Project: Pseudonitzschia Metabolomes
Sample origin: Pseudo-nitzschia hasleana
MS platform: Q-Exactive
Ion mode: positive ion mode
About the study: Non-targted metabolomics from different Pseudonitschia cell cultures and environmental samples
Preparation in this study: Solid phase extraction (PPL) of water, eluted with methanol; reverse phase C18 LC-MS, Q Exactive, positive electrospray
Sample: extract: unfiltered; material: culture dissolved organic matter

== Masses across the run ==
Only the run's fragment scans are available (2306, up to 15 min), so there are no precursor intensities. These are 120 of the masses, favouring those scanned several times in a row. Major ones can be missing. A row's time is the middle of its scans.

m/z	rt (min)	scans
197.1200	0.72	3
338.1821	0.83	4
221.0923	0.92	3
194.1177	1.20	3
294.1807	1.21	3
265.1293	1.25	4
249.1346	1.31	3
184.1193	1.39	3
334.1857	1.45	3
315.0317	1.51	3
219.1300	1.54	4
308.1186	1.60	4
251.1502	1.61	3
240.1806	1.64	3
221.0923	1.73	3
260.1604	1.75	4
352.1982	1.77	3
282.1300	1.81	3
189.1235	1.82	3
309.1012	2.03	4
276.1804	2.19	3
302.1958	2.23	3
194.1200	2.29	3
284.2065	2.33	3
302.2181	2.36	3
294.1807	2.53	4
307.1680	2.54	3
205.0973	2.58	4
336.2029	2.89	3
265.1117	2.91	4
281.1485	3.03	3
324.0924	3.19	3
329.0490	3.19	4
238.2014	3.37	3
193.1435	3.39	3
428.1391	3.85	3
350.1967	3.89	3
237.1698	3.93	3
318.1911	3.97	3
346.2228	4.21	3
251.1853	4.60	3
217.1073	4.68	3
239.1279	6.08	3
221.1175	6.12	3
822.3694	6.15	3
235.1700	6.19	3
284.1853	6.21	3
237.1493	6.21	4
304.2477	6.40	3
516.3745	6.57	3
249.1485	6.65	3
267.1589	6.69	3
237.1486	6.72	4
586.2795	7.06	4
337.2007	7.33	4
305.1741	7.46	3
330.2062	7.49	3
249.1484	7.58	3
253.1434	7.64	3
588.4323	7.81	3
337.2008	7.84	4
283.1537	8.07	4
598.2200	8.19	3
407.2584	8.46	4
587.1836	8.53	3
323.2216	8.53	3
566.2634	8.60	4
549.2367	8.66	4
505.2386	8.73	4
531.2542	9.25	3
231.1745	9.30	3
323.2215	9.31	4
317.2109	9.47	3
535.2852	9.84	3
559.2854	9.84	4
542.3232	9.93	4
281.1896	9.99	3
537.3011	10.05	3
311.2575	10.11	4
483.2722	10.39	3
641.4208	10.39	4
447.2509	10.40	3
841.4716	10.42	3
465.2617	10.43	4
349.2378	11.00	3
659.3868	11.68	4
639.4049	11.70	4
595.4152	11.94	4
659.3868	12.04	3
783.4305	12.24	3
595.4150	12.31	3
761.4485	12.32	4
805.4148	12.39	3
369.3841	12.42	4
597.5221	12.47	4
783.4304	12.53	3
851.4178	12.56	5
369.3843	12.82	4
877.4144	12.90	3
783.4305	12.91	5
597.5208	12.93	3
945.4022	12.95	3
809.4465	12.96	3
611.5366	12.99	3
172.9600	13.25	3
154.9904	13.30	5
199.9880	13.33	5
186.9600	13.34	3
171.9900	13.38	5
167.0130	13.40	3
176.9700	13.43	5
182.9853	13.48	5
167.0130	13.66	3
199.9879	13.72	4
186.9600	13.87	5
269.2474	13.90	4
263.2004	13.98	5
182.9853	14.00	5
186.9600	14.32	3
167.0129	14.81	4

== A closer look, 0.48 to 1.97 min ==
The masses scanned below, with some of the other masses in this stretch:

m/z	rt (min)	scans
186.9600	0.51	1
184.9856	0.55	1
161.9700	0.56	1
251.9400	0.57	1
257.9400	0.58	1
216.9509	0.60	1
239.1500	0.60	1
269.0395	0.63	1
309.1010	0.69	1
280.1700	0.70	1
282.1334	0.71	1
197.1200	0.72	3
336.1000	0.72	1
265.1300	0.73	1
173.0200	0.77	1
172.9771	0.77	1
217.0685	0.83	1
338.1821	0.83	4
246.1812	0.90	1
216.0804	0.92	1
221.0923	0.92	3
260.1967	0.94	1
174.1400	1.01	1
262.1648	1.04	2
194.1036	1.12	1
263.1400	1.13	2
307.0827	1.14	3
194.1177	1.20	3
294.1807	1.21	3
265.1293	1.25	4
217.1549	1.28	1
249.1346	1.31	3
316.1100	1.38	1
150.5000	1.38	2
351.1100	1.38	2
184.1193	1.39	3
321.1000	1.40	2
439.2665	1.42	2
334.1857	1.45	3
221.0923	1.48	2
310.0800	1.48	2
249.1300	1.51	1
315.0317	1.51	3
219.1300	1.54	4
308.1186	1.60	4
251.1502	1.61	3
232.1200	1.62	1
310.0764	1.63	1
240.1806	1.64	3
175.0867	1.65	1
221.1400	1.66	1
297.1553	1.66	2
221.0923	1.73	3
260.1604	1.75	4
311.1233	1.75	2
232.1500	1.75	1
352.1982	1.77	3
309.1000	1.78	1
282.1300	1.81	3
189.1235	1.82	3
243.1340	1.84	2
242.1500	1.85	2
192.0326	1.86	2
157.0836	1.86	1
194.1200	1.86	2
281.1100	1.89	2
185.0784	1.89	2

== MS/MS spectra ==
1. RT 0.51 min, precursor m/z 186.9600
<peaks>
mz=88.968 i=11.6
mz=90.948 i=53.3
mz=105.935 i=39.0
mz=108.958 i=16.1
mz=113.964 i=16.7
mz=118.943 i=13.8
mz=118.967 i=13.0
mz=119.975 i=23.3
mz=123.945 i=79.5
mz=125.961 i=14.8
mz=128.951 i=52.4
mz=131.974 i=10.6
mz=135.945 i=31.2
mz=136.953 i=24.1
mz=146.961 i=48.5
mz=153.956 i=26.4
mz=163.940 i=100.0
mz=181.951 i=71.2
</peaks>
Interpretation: Likely inorganic or metal-containing ion. Confidence 0.80.

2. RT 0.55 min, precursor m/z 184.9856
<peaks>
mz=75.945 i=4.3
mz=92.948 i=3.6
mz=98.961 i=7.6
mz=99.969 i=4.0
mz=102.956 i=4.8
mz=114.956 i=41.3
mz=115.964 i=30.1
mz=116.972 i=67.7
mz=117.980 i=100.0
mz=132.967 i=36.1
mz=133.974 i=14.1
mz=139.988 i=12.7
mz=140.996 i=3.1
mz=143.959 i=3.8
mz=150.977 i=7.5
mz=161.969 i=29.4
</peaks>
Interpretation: Likely inorganic or metal-containing ion. Confidence 0.80.

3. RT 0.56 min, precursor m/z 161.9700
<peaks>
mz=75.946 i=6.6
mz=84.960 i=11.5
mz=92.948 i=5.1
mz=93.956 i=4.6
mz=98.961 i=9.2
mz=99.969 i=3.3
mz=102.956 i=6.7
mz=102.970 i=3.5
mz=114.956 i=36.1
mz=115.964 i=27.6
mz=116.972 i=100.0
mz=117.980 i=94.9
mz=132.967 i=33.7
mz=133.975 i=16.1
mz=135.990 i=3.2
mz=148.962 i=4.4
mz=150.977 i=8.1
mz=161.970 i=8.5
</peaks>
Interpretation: Likely inorganic or metal-containing ion. Confidence 0.80.

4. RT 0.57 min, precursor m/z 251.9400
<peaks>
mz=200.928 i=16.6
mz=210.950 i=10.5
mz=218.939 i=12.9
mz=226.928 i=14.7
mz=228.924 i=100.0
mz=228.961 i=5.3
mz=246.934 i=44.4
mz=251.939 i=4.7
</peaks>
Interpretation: Likely inorganic or metal-containing ion. Confidence 0.80.

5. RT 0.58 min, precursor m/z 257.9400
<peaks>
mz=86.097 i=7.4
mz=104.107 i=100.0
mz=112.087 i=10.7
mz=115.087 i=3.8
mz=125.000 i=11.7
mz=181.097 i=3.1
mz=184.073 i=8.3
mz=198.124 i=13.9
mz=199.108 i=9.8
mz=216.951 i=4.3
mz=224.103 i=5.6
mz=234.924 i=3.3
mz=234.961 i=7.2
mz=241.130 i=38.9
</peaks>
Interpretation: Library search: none. No formula scored well.

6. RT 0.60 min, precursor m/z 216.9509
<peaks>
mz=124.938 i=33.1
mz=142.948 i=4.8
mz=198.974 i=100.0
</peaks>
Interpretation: Likely inorganic or metal-containing ion. Confidence 0.65.

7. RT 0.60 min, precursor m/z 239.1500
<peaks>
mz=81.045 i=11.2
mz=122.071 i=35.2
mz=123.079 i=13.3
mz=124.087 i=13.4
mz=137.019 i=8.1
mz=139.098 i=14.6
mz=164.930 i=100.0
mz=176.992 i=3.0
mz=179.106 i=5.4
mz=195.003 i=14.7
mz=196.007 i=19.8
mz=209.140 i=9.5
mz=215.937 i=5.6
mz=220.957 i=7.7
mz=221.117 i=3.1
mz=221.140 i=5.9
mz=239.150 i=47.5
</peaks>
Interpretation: Composition C11H19N4O2+; not identified further. This scan alone may not settle the call.

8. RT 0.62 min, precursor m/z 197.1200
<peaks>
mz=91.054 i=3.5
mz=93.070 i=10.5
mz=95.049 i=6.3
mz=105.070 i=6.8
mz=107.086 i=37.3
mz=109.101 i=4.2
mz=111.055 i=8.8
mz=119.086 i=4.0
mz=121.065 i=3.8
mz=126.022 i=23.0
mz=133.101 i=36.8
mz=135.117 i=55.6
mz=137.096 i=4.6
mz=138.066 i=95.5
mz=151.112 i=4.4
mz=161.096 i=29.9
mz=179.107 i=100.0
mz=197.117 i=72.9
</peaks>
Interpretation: Ion C11H17O3+, likely [M+H]+ of C11H16O3; structure open. Confidence 0.83.
Peak formulas, by exact mass:
197.117 C11H17O3+ (precursor)
179.107 C11H15O2+ (loss of H2O)
161.096 C11H13O+ (loss of 2 H2O)
151.112 C10H15O+ (loss of CH2O2)
137.096 C9H13O+ (loss of C2H4O2)
135.117 C10H15+ (loss of CH2O3)
133.101 C10H13+ (loss of CH2O2 + H2O)
109.101 C8H13+ (loss of C3H4O3)
107.086 C8H11+ (loss of C3H6O3)
105.070 C8H9+ (loss of C3H8O3)
95.049 C6H7O+
93.070 C7H9+
Possible structures for C11H16O3 [M+H]+ (probability):
Loliolide, CC1(C)CC(O)CC2(C)OC(=O)C=C12 (0.28)
none of these (0.72)

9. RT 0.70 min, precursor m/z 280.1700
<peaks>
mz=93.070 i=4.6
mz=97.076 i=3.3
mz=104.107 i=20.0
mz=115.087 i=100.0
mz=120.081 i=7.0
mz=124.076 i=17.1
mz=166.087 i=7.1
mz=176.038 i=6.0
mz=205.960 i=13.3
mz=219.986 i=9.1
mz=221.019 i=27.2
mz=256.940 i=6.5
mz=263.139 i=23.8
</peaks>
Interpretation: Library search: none. No formula scored well. By mass alone: 124.076 C7H10NO+, 120.081 C8H10N+, 115.087 C5H11N2O+, 104.107 C5H14NO+. Commonly read as 104.107 (choline), though other structures fit.

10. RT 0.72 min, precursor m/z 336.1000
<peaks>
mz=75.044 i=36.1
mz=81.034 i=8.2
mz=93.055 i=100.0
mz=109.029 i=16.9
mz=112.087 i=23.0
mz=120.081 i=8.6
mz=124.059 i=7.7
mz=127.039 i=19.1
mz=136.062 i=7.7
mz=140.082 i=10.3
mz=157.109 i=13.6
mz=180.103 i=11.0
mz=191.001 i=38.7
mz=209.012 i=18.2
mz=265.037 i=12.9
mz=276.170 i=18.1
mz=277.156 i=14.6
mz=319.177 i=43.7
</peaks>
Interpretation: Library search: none. No formula scored well. By mass alone: 140.082 C6H10N3O+, 136.062 C5H6N5+, 127.039 C6H7O3+, 120.081 C8H10N+, 112.087 C5H10N3+, 109.029 C6H5O2+, 93.055 C3H9O3+, 81.034 C5H5O+, 75.044 C3H7O2+.

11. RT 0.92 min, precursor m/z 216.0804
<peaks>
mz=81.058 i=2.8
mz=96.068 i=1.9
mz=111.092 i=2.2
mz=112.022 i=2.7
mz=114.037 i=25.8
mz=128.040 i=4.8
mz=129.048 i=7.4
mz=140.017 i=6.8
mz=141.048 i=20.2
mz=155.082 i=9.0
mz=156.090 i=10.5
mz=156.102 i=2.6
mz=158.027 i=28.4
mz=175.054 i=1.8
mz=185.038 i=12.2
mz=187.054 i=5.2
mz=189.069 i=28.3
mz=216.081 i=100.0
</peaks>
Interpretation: Tentative composition C8H14N3O2S+. This spectrum alone may not be enough to confirm it. Confidence 0.80.
Peak formulas, by exact mass:
216.081 C8H14N3O2S+ (precursor)
189.069 C7H13N2O2S+ (loss of HCN)
187.054 C7H11N2O2S+ (loss of CH3N)
185.038 C7H9N2O2S+ (loss of CH5N)
175.054 C6H11N2O2S+ (loss of C2H3N)
158.027 C6H8NO2S+ (loss of C2H6N2)
156.102 C8H14NO2+ (loss of N2S)
155.082 C7H11N2O2+ (loss of CH3NS)
141.048 C6H9N2S+ (loss of C2H5NO2)
140.017 C6H6NOS+ (loss of C2H8N2O)
129.048 C5H9N2S+ (loss of C3H5NO2)
114.037 C5H8NS+
112.022 C5H6NS+
111.092 C6H11N2+
Possible structures for C8H13N3O2S [M+H]+ (probability):
Ovothiol B, CNC(Cc1c(S)ncn1C)C(=O)O (0.47)
none of these (0.53)

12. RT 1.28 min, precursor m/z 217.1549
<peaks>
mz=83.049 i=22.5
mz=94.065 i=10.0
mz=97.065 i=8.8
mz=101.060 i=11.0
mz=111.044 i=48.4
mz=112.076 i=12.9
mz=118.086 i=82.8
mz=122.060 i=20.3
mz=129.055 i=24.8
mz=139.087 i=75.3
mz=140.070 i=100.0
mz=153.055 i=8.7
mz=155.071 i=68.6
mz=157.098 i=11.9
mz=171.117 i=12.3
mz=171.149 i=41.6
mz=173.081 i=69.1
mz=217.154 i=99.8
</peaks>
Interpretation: Ion C10H21N2O3+, likely [M+H]+ of C10H20N2O3; structure open. This scan alone may not settle the call. Confidence 0.87.
Peak formulas, by exact mass:
217.154 C10H21N2O3+ (precursor)
171.149 C9H19N2O+ (loss of CH2O2)
157.098 C7H13N2O2+ (loss of C3H8O)
140.070 C7H10NO2+
139.087 C7H11N2O+
129.055 C6H9O3+ (loss of C4H12N2)
122.060 C7H8NO+
118.086 C5H12NO2+ (loss of C5H9NO)
112.076 C6H10NO+
111.044 C6H7O2+
101.060 C5H9O2+
97.065 C6H9O+
94.065 C6H8N+
83.049 C5H7O+

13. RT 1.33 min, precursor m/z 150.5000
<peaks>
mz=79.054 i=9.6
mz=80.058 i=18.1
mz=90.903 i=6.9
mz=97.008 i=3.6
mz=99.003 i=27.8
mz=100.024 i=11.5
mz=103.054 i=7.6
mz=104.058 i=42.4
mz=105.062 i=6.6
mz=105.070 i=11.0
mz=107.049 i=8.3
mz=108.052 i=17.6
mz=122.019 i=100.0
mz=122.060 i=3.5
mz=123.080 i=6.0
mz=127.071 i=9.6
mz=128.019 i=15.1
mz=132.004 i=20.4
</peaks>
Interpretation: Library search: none. No formula scored well.

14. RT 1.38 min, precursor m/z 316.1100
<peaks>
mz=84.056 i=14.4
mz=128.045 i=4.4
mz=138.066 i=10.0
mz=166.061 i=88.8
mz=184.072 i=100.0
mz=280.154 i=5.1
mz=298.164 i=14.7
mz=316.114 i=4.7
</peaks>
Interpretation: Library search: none. No formula scored well. By mass alone: 138.066 C6H8N3O+, 84.056 C3H6N3+.

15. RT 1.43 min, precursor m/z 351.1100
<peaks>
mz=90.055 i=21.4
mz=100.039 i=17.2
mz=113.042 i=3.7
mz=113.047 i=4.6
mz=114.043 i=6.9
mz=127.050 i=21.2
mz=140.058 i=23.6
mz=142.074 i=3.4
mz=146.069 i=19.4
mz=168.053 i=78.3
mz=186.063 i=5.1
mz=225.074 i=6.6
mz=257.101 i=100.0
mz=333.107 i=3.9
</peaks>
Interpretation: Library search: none. No formula scored well. By mass alone: 127.050 C5H7N2O2+, 100.039 C4H6NO2+, 90.055 C3H8NO2+.

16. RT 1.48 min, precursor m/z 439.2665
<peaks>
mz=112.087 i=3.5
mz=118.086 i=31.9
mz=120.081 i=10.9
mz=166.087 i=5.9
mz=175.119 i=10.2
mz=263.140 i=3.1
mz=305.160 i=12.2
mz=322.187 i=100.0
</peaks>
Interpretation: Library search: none. No formula scored well. By mass alone: 120.081 C8H10N+, 118.086 C5H12NO2+.

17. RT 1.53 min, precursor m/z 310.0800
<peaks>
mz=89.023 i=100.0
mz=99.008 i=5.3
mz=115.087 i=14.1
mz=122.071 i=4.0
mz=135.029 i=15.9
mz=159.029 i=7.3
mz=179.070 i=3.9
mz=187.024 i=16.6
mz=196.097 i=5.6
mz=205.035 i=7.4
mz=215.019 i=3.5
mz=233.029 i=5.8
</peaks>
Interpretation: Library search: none. Formula candidates: C9H17N3O7P+, score 0.25. By mass alone: 159.029 C6H7O5+, 115.087 C5H11N2O+, 99.008 C4H3O3+, 89.023 C3H5O3+.

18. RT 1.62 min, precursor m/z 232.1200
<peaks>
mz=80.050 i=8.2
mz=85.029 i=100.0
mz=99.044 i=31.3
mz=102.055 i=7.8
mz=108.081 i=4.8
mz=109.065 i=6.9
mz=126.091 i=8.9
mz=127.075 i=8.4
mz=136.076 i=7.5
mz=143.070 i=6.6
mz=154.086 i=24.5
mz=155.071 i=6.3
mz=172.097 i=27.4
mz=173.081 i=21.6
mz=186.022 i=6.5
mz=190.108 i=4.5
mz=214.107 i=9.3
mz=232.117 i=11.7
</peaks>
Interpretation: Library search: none. No formula scored well. By mass alone: 172.097 C8H14NO3+, 155.071 C8H11O3+, 154.086 C8H12NO2+, 143.070 C7H11O3+, 127.075 C7H11O2+, 126.091 C7H12NO+, 109.065 C7H9O+, 102.055 C4H8NO2+, 99.044 C5H7O2+, 85.029 C4H5O2+, 80.050 C5H6N+.

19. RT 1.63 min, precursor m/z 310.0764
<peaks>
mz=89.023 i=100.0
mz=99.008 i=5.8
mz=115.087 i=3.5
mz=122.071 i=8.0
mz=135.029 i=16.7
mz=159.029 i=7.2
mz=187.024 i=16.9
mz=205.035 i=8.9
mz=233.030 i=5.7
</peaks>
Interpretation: Tentative composition C10H16NO10+. Confidence 0.61.
Peak formulas, by exact mass:
233.030 C8H9O8+ (loss of C2H7NO2)
205.035 C7H9O7+
187.024 C7H7O6+
159.029 C6H7O5+
135.029 C4H7O5+
99.008 C4H3O3+
89.023 C3H5O3+
Possible structures for C10H12O10 [M+NH4]+ (probability):
CC(=O)OC(CC(=O)OC(CC(=O)O)C(=O)O)C(=O)O (in silico) (0.06)
CC(=O)OC(CC(=O)O)C(=O)OC(CC(=O)O)C(=O)O (in silico) (0.05)
CC(=O)OC(CC(=O)O)C(=O)OC(=O)C(O)CC(=O)O (0.04)
none of these (0.85)

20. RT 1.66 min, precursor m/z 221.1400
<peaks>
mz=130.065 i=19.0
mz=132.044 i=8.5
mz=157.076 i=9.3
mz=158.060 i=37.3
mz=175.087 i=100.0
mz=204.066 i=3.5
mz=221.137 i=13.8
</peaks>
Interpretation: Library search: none. Formula candidates: C11H17N4O+, score 0.82. If C11H17N4O+: peaks explained: 175.087 C10H11N2O+, 157.076 C10H9N2+, 132.044 C8H6NO+, 130.065 C9H8N+.

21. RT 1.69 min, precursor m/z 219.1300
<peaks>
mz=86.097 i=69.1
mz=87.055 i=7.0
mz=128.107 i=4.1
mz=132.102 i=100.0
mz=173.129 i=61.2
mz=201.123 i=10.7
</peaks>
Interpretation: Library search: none. No formula scored well.

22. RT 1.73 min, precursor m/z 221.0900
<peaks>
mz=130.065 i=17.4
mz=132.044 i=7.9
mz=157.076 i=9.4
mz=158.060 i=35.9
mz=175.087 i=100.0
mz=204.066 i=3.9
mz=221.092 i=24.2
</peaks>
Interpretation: Ion C11H13N2O3+, likely [M+H]+ of C11H12N2O3; structure open. Confidence 0.88.
Peak formulas, by exact mass:
221.092 C11H13N2O3+ (precursor)
175.087 C10H11N2O+ (loss of CH2O2)
158.060 C10H8NO+ (loss of CH5NO2)
157.076 C10H9N2+ (loss of CH2O2 + H2O)
132.044 C8H6NO+ (loss of C3H7NO2)
130.065 C9H8N+ (loss of C2H5NO3)
Possible structures (probability):
Oxindolylalanine, NC(CC1C(=O)Nc2ccccc21)C(=O)O as [M+H]+ (0.10)
2-hydroxy-tryptophan, NC(Cc1c(O)[nH]c2ccccc12)C(=O)O as [M+H]+ (0.06)
NC(Cc1cccc(CC(=O)NO)c1)C(=O)O as [M+H-H2O]+ (0.03)
none of these (0.81)

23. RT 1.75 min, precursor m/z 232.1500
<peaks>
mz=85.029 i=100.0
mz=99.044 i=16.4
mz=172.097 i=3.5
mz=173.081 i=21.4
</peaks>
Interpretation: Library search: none. No formula scored well.

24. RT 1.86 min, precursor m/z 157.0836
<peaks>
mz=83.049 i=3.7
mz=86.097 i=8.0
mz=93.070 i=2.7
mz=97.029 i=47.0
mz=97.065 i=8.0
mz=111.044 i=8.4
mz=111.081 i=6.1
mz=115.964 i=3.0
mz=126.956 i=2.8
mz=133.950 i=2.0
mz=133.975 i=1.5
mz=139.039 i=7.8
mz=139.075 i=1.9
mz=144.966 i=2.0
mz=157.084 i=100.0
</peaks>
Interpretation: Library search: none. No formula scored well. By mass alone: 111.044 C6H7O2+, 97.029 C5H5O2+, 83.049 C5H7O+.

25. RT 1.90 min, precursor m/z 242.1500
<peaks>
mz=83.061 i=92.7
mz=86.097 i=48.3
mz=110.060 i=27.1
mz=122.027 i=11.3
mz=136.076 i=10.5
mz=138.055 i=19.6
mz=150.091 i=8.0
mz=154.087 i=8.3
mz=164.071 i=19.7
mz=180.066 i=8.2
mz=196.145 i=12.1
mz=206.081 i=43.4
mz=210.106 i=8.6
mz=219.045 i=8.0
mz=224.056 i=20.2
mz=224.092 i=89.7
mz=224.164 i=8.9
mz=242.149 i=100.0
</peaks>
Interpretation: Tentative composition C11H20N3O3+. Confidence 0.60.
Peak formulas, by exact mass:
242.149 C11H20N3O3+ (precursor)
196.145 C10H18N3O+ (loss of CH2O2)
164.071 C9H10NO2+
154.087 C8H12NO2+ (loss of C3H8N2O)
150.091 C9H12NO+ (loss of C2H8N2O2)
138.055 C7H8NO2+
136.076 C8H10NO+
110.060 C6H8NO+
86.097 C5H12N+
83.061 C4H7N2+

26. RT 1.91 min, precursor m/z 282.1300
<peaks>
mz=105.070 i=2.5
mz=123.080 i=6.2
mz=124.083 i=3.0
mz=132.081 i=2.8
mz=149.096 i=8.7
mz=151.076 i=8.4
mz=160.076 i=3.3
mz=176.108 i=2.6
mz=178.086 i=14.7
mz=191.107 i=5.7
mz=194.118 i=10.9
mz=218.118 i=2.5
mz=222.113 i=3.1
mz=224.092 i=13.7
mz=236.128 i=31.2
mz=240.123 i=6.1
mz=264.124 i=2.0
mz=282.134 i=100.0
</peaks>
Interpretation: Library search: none. No formula scored well. By mass alone: 132.081 C9H10N+, 105.070 C8H9+.

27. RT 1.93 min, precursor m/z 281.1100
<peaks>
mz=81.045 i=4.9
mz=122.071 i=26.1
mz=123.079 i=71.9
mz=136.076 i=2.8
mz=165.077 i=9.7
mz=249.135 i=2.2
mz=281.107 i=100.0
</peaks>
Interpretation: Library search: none. Formula candidates: C8H17N4O7+, score 0.30. By mass alone: 81.045 C4H5N2+.

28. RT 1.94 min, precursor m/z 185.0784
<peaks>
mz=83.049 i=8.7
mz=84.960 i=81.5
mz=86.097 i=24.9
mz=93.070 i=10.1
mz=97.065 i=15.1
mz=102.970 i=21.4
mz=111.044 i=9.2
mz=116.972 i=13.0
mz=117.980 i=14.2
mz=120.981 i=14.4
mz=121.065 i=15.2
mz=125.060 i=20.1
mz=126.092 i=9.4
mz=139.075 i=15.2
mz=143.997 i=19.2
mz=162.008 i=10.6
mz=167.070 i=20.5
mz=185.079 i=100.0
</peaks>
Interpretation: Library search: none. No formula scored well. By mass alone: 111.044 C6H7O2+.

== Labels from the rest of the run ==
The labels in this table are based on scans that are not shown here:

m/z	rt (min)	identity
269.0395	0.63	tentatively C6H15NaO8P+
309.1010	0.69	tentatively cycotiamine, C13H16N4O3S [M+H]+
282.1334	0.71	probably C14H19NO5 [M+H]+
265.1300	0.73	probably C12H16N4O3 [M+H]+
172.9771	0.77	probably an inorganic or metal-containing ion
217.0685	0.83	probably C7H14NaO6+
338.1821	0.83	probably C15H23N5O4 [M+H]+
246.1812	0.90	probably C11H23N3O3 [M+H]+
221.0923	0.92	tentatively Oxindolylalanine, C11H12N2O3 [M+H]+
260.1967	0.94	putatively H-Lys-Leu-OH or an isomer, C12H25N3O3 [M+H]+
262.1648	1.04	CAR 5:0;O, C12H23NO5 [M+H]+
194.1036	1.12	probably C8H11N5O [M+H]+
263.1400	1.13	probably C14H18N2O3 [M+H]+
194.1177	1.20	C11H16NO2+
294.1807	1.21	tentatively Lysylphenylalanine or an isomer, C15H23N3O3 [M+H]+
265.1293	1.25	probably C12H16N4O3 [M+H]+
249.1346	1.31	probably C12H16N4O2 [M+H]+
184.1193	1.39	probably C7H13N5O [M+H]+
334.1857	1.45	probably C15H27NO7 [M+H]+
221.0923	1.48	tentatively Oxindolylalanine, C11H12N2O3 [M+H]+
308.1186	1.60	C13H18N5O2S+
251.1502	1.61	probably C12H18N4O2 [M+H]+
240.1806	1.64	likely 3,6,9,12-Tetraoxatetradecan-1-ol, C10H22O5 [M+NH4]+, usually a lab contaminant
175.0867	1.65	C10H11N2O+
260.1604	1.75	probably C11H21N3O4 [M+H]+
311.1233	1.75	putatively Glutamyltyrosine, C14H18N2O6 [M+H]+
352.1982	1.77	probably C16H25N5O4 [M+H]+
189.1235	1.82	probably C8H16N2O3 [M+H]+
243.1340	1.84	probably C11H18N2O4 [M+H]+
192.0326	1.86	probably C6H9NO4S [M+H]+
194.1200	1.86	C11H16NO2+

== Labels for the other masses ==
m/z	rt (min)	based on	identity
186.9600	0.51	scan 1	probably an inorganic or metal-containing ion
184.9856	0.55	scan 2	probably an inorganic or metal-containing ion
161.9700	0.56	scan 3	probably an inorganic or metal-containing ion
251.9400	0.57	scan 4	probably an inorganic or metal-containing ion
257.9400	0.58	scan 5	no label
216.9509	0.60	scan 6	probably an inorganic or metal-containing ion
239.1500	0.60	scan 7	probably C11H19N4O2+
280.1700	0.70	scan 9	no label
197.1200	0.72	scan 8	probably C11H16O3 [M+H]+
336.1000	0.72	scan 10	no label
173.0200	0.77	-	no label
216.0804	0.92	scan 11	tentatively C8H14N3O2S+
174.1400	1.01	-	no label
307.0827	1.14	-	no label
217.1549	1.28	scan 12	probably C10H20N2O3 [M+H]+
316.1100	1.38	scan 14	no label
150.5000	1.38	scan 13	no label
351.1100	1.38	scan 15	no label
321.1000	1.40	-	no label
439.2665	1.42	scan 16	no label
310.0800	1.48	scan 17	no label
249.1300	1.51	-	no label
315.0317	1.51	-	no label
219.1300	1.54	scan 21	no label
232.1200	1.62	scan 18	no label
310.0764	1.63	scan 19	tentatively C10H16NO10+
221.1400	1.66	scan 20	no label
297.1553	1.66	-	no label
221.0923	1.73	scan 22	probably C11H12N2O3 [M+H]+
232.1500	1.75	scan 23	no label
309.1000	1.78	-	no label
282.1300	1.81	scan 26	no label
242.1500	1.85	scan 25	tentatively C11H20N3O3+
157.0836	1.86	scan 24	no label
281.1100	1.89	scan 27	no label
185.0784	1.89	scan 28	no label